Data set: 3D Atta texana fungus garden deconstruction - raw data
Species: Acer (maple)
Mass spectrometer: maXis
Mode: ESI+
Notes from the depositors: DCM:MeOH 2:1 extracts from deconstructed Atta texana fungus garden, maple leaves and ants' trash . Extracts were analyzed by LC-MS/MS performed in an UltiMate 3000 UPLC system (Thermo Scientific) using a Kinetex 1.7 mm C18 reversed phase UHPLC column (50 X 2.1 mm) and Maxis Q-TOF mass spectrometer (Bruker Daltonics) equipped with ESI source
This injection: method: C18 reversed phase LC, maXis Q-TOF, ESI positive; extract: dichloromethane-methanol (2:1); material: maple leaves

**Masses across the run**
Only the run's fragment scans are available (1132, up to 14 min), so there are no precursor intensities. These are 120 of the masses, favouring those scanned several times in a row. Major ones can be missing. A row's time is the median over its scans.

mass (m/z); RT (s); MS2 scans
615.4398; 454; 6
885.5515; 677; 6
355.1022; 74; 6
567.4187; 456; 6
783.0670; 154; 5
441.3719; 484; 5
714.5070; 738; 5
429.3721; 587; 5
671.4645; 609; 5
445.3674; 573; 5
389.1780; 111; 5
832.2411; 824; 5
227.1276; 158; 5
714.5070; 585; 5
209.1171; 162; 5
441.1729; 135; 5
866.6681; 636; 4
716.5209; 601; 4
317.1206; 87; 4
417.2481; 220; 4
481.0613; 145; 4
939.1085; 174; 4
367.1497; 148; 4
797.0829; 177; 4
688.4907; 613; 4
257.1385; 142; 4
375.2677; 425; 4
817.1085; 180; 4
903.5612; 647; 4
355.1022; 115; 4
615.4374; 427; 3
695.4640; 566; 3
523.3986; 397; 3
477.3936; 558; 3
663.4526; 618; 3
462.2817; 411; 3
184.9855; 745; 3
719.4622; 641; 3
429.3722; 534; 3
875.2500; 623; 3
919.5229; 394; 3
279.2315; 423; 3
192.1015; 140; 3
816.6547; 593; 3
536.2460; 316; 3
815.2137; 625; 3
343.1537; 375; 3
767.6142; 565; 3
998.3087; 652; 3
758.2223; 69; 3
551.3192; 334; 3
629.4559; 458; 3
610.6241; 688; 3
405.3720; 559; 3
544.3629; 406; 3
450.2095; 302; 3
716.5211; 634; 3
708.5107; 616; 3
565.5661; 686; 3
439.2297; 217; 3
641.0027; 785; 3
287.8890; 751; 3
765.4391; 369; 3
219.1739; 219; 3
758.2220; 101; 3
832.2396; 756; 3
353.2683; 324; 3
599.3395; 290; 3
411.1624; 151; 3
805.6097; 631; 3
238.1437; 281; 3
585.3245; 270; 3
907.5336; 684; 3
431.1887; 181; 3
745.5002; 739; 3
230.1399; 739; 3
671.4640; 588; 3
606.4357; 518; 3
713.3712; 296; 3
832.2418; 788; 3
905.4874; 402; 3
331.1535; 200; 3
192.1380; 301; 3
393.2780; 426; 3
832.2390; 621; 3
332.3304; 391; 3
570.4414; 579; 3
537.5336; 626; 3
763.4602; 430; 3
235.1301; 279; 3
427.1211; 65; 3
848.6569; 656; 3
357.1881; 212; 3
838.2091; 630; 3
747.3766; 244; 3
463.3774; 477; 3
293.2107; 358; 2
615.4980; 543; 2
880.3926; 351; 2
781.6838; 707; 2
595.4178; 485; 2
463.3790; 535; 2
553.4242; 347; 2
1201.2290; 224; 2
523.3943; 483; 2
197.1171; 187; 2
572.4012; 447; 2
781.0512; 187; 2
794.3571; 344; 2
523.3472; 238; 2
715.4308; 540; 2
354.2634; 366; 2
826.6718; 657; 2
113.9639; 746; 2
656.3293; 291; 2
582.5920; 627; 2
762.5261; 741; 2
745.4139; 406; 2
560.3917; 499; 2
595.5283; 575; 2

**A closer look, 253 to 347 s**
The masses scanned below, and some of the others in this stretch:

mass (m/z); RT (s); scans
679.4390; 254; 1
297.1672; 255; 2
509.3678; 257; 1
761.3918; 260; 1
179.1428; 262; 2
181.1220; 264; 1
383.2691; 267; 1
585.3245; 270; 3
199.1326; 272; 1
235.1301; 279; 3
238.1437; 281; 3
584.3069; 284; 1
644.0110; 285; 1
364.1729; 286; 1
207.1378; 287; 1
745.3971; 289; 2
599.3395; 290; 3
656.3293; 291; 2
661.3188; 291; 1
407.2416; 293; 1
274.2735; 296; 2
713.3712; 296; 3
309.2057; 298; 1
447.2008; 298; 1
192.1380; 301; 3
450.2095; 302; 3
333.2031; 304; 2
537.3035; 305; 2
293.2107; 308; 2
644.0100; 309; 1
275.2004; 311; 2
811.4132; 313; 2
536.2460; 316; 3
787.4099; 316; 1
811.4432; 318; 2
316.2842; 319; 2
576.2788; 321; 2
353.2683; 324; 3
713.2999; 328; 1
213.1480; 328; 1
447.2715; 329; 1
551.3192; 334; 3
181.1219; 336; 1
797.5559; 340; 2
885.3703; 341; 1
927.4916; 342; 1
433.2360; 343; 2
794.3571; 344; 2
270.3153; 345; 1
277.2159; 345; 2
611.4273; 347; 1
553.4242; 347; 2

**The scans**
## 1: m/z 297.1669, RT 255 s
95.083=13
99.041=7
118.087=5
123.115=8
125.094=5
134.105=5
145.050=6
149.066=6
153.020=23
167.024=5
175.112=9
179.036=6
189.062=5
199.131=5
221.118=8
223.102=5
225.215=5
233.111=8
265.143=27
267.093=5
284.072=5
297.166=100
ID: Best ion formula, uncertain: C14H26NaO5+. A better scan would help confirm this.

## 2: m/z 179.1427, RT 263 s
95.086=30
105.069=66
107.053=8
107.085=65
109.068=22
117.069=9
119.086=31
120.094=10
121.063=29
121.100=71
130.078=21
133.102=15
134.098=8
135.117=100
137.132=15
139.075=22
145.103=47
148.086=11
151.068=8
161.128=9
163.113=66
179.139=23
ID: Composition C12H19O+; not identified further.
Peak formulas, by exact mass: m/z 137.132 C10H17+ (loss of C2H2O); m/z 135.117 C10H15+ (loss of C2H4O); m/z 133.102 C10H13+ (loss of C2H6O); m/z 121.100 C9H13+ (loss of C3H6O); m/z 119.086 C9H11+ (loss of C3H8O); m/z 117.069 C9H9+; m/z 107.085 C8H11+ (loss of C4H8O); m/z 105.069 C8H9+ (loss of C4H10O); m/z 95.086 C7H11+ (loss of C5H8O)
Ranked candidates for C12H18O [M+H]+: Propofol, CC(C)c1cccc(C(C)C)c1O: 0.10; 3-(6,6-dimethyl-2-bicyclo[3.1.1]hept-2-enyl)propanal, CC1(C)C2CC=C(CCC=O)C1C2: 0.07; 1-Adamantyl methyl ketone, CC(=O)C12CC3CC(CC(C3)C1)C2: 0.05; Tricycloekasantal, CC1(CCC=O)C2CC3C(C2)C31C: 0.05; 2-(3-methyl-6-prop-1-en-2-ylcyclohex-2-en-1-yl)acetaldehyde, C=C(C)C1CCC(C)=CC1CC=O: 0.04; none of these: 0.69

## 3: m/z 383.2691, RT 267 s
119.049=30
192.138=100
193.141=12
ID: Composition C24H35N2O2+; not identified further. Class: Benzene and substituted derivatives.
Peak formulas, by exact mass: m/z 192.138 C12H18NO+ (loss of C12H17NO); m/z 119.049 C8H7O+

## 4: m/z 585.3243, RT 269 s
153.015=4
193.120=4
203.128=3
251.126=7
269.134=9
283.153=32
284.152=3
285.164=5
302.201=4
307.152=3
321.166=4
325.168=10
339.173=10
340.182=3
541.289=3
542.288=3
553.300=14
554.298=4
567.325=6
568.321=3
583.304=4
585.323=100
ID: Mass differences fit CH4O to 553.300.

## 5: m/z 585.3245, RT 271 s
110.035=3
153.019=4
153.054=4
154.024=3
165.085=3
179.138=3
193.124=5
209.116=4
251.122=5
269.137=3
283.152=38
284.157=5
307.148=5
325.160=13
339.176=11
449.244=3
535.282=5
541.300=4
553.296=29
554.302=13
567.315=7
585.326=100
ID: Formula only (level 4): C26H43F2N8O3P, [M+H]+.
Peak formulas, by exact mass: m/z 585.326 C26H44F2N8O3P+ precursor; m/z 535.282 C25H39FN7O3P+•; m/z 251.122 C11H21FO3P+

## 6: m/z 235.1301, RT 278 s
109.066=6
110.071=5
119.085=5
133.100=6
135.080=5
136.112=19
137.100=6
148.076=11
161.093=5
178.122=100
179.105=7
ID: By mass alone: 110.071 C5H8N3+.

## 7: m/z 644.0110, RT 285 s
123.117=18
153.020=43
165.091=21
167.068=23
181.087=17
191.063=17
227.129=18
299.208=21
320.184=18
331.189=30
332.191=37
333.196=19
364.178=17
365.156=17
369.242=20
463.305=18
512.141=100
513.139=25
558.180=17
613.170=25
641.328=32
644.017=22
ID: By mass alone: 123.117 C9H15+.

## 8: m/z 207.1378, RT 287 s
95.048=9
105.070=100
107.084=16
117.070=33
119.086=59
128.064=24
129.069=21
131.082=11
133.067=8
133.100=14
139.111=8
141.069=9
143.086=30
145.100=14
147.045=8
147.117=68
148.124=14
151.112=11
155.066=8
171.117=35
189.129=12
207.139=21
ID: Composition C13H19O2+; not identified further.
Peak formulas, by exact mass: m/z 207.139 C13H19O2+ precursor; m/z 171.117 C13H15+ (loss of 2 H2O); m/z 151.112 C10H15O+ (loss of C3H4O); m/z 148.124 C11H16+•; m/z 147.117 C11H15+ (loss of C2H4O2); m/z 143.086 C11H11+; m/z 141.069 C11H9+; m/z 139.111 C9H15O+ (loss of C4H4O); m/z 129.069 C10H9+; m/z 119.086 C9H11+ (loss of C4H8O2); m/z 117.070 C9H9+ (loss of C4H10O2); m/z 105.070 C8H9+ (loss of C5H10O2)

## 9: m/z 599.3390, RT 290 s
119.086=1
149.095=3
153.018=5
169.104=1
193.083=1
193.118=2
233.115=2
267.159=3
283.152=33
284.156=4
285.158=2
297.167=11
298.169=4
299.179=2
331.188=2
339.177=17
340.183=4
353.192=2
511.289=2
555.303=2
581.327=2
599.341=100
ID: No confident match or formula.

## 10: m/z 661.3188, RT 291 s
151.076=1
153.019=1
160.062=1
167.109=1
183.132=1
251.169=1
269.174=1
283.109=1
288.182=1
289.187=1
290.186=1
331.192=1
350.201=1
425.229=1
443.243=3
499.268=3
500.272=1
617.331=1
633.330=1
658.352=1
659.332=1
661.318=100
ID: Best ion formula, uncertain: C33H50NaO12+.

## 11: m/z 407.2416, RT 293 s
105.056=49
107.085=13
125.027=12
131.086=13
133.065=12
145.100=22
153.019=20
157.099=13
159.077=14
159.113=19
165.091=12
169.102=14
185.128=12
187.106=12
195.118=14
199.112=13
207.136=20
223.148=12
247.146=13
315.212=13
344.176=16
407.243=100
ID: Best ion formula, uncertain: C23H35O6+.

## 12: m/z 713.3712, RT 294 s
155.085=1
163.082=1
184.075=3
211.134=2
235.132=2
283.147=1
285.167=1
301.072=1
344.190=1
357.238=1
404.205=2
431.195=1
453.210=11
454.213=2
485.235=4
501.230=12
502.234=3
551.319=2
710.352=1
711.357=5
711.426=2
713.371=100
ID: Best formula C39H46F2N8O3 as [M+H]+; not identified further.
Peak formulas, by exact mass: m/z 713.371 C39H47F2N8O3+ precursor; m/z 344.190 C15H24F2N5O2+; m/z 163.082 C4H11N4O3+

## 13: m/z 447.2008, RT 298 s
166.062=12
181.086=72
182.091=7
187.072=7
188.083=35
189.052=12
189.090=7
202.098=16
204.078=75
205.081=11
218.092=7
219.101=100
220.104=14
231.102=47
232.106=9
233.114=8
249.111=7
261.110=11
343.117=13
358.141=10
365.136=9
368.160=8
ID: epiyangambin, C24H30O8, [M+H]+, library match (level 2). SMILES COc1cc(C2OCC3C(c4cc(OC)c(OC)c(OC)c4)OCC23)cc(OC)c1OC. Class: Furanoid lignans.
Peak formulas, by exact mass: m/z 365.136 C22H21O5+; m/z 343.117 C19H19O6+ (loss of C5H12O2); m/z 231.102 C14H15O3+; m/z 219.101 C13H15O3+; m/z 204.078 C12H12O3+•; m/z 188.083 C12H12O2+•; m/z 181.086 C10H13O3+; m/z 166.062 C9H10O3+•

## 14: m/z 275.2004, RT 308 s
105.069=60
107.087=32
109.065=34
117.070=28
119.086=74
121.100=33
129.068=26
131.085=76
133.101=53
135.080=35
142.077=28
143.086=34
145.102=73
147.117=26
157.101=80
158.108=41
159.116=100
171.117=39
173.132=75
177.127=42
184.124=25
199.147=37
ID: Composition C18H27O2+; not identified further.
Peak formulas, by exact mass: m/z 199.147 C15H19+ (loss of C3H8O2); m/z 184.124 C14H16+•; m/z 177.127 C12H17O+ (loss of C6H10O); m/z 173.132 C13H17+ (loss of C5H10O2); m/z 171.117 C13H15+ (loss of C5H12O2); m/z 159.116 C12H15+ (loss of C6H12O2); m/z 158.108 C12H14+•; m/z 157.101 C12H13+ (loss of C6H14O2); m/z 147.117 C11H15+ (loss of C7H12O2); m/z 145.102 C11H13+ (loss of C7H14O2); m/z 143.086 C11H11+ (loss of C7H16O2); m/z 142.077 C11H10+•; m/z 135.080 C9H11O+ (loss of C9H16O); m/z 133.101 C10H13+ (loss of C8H14O2); m/z 131.085 C10H11+ (loss of C8H16O2); m/z 121.100 C9H13+ (loss of C9H14O2); m/z 119.086 C9H11+ (loss of C9H16O2); m/z 117.070 C9H9+ (loss of C9H18O2); m/z 109.065 C7H9O+ (loss of C11H18O); m/z 105.069 C8H9+ (loss of C10H18O2)

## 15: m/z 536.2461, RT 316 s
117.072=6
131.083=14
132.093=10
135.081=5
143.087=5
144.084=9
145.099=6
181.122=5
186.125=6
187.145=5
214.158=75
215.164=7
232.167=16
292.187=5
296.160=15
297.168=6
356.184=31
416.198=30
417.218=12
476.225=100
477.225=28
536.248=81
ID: Mass differences fit C2H4O2 to 476.225, C6H12O6 to 356.184.

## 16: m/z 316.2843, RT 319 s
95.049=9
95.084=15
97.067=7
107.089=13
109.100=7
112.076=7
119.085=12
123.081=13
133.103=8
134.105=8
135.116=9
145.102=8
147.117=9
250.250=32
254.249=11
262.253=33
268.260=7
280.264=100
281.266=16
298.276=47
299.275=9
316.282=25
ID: Composition C18H38NO3+; not identified further.
Peak formulas, by exact mass: m/z 316.282 C18H38NO3+ precursor; m/z 280.264 C18H34NO+ (loss of 2 H2O); m/z 262.253 C18H32N+ (loss of 3 H2O); m/z 254.249 C16H32NO+ (loss of C2H6O2); m/z 147.117 C11H15+; m/z 145.102 C11H13+; m/z 135.116 C10H15+; m/z 123.081 C8H11O+; m/z 119.085 C9H11+; m/z 112.076 C6H10NO+; m/z 95.049 C6H7O+

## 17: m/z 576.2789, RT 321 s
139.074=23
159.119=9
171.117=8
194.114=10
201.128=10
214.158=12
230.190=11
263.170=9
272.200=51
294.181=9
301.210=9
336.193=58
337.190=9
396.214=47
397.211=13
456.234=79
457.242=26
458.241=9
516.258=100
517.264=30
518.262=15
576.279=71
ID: Mass differences fit C2H4O2 to 516.258, C6H12O6 to 396.214. By mass alone: 171.117 C13H15+.

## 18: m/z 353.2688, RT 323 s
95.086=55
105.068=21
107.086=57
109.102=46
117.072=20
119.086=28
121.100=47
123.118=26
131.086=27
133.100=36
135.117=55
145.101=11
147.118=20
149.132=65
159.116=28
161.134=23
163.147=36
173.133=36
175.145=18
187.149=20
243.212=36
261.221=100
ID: Likely the lipid MG 18:3 (C21H36O4, [M+H]+).
Peak formulas, by exact mass: m/z 261.221 C18H29O+ (loss of C3H8O3); m/z 187.149 C14H19+; m/z 163.147 C12H19+ (loss of C9H18O4); m/z 159.116 C12H15+; m/z 149.132 C11H17+; m/z 145.101 C11H13+; m/z 135.117 C10H15+; m/z 133.100 C10H13+; m/z 131.086 C10H11+; m/z 119.086 C9H11+; m/z 107.086 C8H11+; m/z 95.086 C7H11+

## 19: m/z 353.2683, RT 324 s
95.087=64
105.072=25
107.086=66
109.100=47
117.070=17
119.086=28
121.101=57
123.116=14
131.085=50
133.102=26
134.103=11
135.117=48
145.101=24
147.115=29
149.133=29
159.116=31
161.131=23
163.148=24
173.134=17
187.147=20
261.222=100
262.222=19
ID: C21H37O4+; most likely C21H36O4 as [M+H]+. No structure assigned. A better scan would help confirm this.
Peak formulas, by exact mass: m/z 261.222 C18H29O+ (loss of C3H8O3); m/z 187.147 C14H19+; m/z 163.148 C12H19+ (loss of C9H18O4); m/z 159.116 C12H15+; m/z 145.101 C11H13+; m/z 135.117 C10H15+; m/z 133.102 C10H13+; m/z 131.085 C10H11+; m/z 123.116 C9H15+; m/z 121.101 C9H13+; m/z 119.086 C9H11+; m/z 117.070 C9H9+; m/z 107.086 C8H11+

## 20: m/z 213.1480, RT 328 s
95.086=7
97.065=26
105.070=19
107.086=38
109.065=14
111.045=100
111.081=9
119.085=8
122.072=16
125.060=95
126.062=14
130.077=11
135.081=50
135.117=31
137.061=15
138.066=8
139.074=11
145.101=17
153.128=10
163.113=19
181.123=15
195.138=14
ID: Composition C12H21O3+; not identified further.
Peak formulas, by exact mass: m/z 195.138 C12H19O2+ (loss of H2O); m/z 181.123 C11H17O2+ (loss of CH4O); m/z 145.101 C11H13+; m/z 135.117 C10H15+ (loss of C2H6O3); m/z 135.081 C9H11O+; m/z 130.077 C10H10+•; m/z 125.060 C7H9O2+ (loss of C5H12O); m/z 122.072 C8H10O+•; m/z 119.085 C9H11+; m/z 111.081 C7H11O+ (loss of C5H10O2); m/z 111.045 C6H7O2+ (loss of C6H14O); m/z 109.065 C7H9O+ (loss of C5H12O2); m/z 107.086 C8H11+ (loss of C4H10O3); m/z 105.070 C8H9+; m/z 97.065 C6H9O+ (loss of C6H12O2); m/z 95.086 C7H11+ (loss of C5H10O3)

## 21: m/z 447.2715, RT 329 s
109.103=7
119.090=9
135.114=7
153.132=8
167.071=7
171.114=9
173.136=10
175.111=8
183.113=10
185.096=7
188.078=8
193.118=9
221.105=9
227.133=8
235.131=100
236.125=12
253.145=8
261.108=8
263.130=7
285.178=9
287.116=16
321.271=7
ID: Best ion formula, uncertain: C24H40NaO6+.
Peak formulas, by exact mass: m/z 235.131 C12H20NaO3+; m/z 185.096 C13H13O+; m/z 175.111 C12H15O+

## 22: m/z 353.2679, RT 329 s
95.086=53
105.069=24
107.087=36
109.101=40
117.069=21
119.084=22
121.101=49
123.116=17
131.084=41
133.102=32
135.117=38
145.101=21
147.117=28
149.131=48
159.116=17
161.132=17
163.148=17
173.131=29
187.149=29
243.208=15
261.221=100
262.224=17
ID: Composition C21H37O4+; not identified further.
Peak formulas, by exact mass: m/z 261.221 C18H29O+ (loss of C3H8O3); m/z 163.148 C12H19+ (loss of C9H18O4); m/z 161.132 C12H17+ (loss of C9H20O4); m/z 149.131 C11H17+; m/z 147.117 C11H15+; m/z 145.101 C11H13+; m/z 135.117 C10H15+; m/z 133.102 C10H13+; m/z 123.116 C9H15+; m/z 121.101 C9H13+; m/z 109.101 C8H13+; m/z 105.069 C8H9+; m/z 95.086 C7H11+

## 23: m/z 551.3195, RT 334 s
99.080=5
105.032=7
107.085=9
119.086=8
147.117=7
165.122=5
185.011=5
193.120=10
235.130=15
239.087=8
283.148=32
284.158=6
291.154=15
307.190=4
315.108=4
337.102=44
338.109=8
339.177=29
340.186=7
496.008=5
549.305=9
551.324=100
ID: By mass alone: 147.117 C11H15+, 119.086 C9H11+, 107.085 C8H11+, 99.080 C6H11O+.

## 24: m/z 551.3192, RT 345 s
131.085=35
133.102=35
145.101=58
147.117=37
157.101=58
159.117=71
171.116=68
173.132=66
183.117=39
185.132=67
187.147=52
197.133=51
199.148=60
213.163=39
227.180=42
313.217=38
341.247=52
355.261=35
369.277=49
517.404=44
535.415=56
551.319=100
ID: Best ion formula, uncertain: C30H47O9+.
Peak formulas, by exact mass: m/z 551.319 C30H47O9+ precursor; m/z 369.277 C25H37O2+ (loss of C5H10O7); m/z 341.247 C23H33O2+; m/z 313.217 C21H29O2+; m/z 227.180 C17H23+; m/z 213.163 C16H21+; m/z 199.148 C15H19+; m/z 197.133 C15H17+; m/z 187.147 C14H19+; m/z 185.132 C14H17+; m/z 183.117 C14H15+; m/z 173.132 C13H17+; m/z 171.116 C13H15+; m/z 159.117 C12H15+; m/z 157.101 C12H13+; m/z 147.117 C11H15+; m/z 145.101 C11H13+; m/z 133.102 C10H13+; m/z 131.085 C10H11+

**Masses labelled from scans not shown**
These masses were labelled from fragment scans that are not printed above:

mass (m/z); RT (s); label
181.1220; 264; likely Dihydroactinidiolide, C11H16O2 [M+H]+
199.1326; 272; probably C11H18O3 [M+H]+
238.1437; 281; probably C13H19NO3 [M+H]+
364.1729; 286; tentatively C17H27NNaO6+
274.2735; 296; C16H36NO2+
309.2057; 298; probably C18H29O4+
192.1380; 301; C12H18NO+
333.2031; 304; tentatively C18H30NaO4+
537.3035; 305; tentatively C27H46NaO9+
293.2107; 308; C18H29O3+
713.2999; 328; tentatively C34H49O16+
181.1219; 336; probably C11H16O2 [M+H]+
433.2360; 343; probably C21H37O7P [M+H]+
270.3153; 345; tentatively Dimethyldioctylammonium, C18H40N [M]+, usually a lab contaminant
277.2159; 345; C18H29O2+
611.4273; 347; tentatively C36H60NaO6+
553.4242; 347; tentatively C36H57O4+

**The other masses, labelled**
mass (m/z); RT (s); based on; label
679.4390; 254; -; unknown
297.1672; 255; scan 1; tentatively C14H26NaO5+
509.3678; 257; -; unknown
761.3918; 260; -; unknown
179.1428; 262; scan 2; C12H19O+
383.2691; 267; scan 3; C24H35N2O2+
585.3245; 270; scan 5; probably C26H43F2N8O3P [M+H]+
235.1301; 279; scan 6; unknown
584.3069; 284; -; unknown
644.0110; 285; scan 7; unknown
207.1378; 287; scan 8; C13H19O2+
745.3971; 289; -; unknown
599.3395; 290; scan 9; unknown
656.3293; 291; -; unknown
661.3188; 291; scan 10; tentatively C33H50NaO12+
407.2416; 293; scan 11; tentatively C23H35O6+
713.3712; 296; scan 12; probably C39H46F2N8O3 [M+H]+
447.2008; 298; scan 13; putatively epiyangambin, C24H30O8 [M+H]+
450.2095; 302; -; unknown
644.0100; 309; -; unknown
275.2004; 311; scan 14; C18H27O2+
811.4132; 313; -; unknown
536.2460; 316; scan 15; unknown
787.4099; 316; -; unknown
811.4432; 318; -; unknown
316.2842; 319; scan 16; C18H38NO3+
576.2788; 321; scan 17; unknown
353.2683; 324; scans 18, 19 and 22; likely MG 18:3, C21H36O4 [M+H]+
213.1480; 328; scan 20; C12H21O3+
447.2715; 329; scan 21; tentatively C24H40NaO6+
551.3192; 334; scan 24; tentatively C30H47O9+
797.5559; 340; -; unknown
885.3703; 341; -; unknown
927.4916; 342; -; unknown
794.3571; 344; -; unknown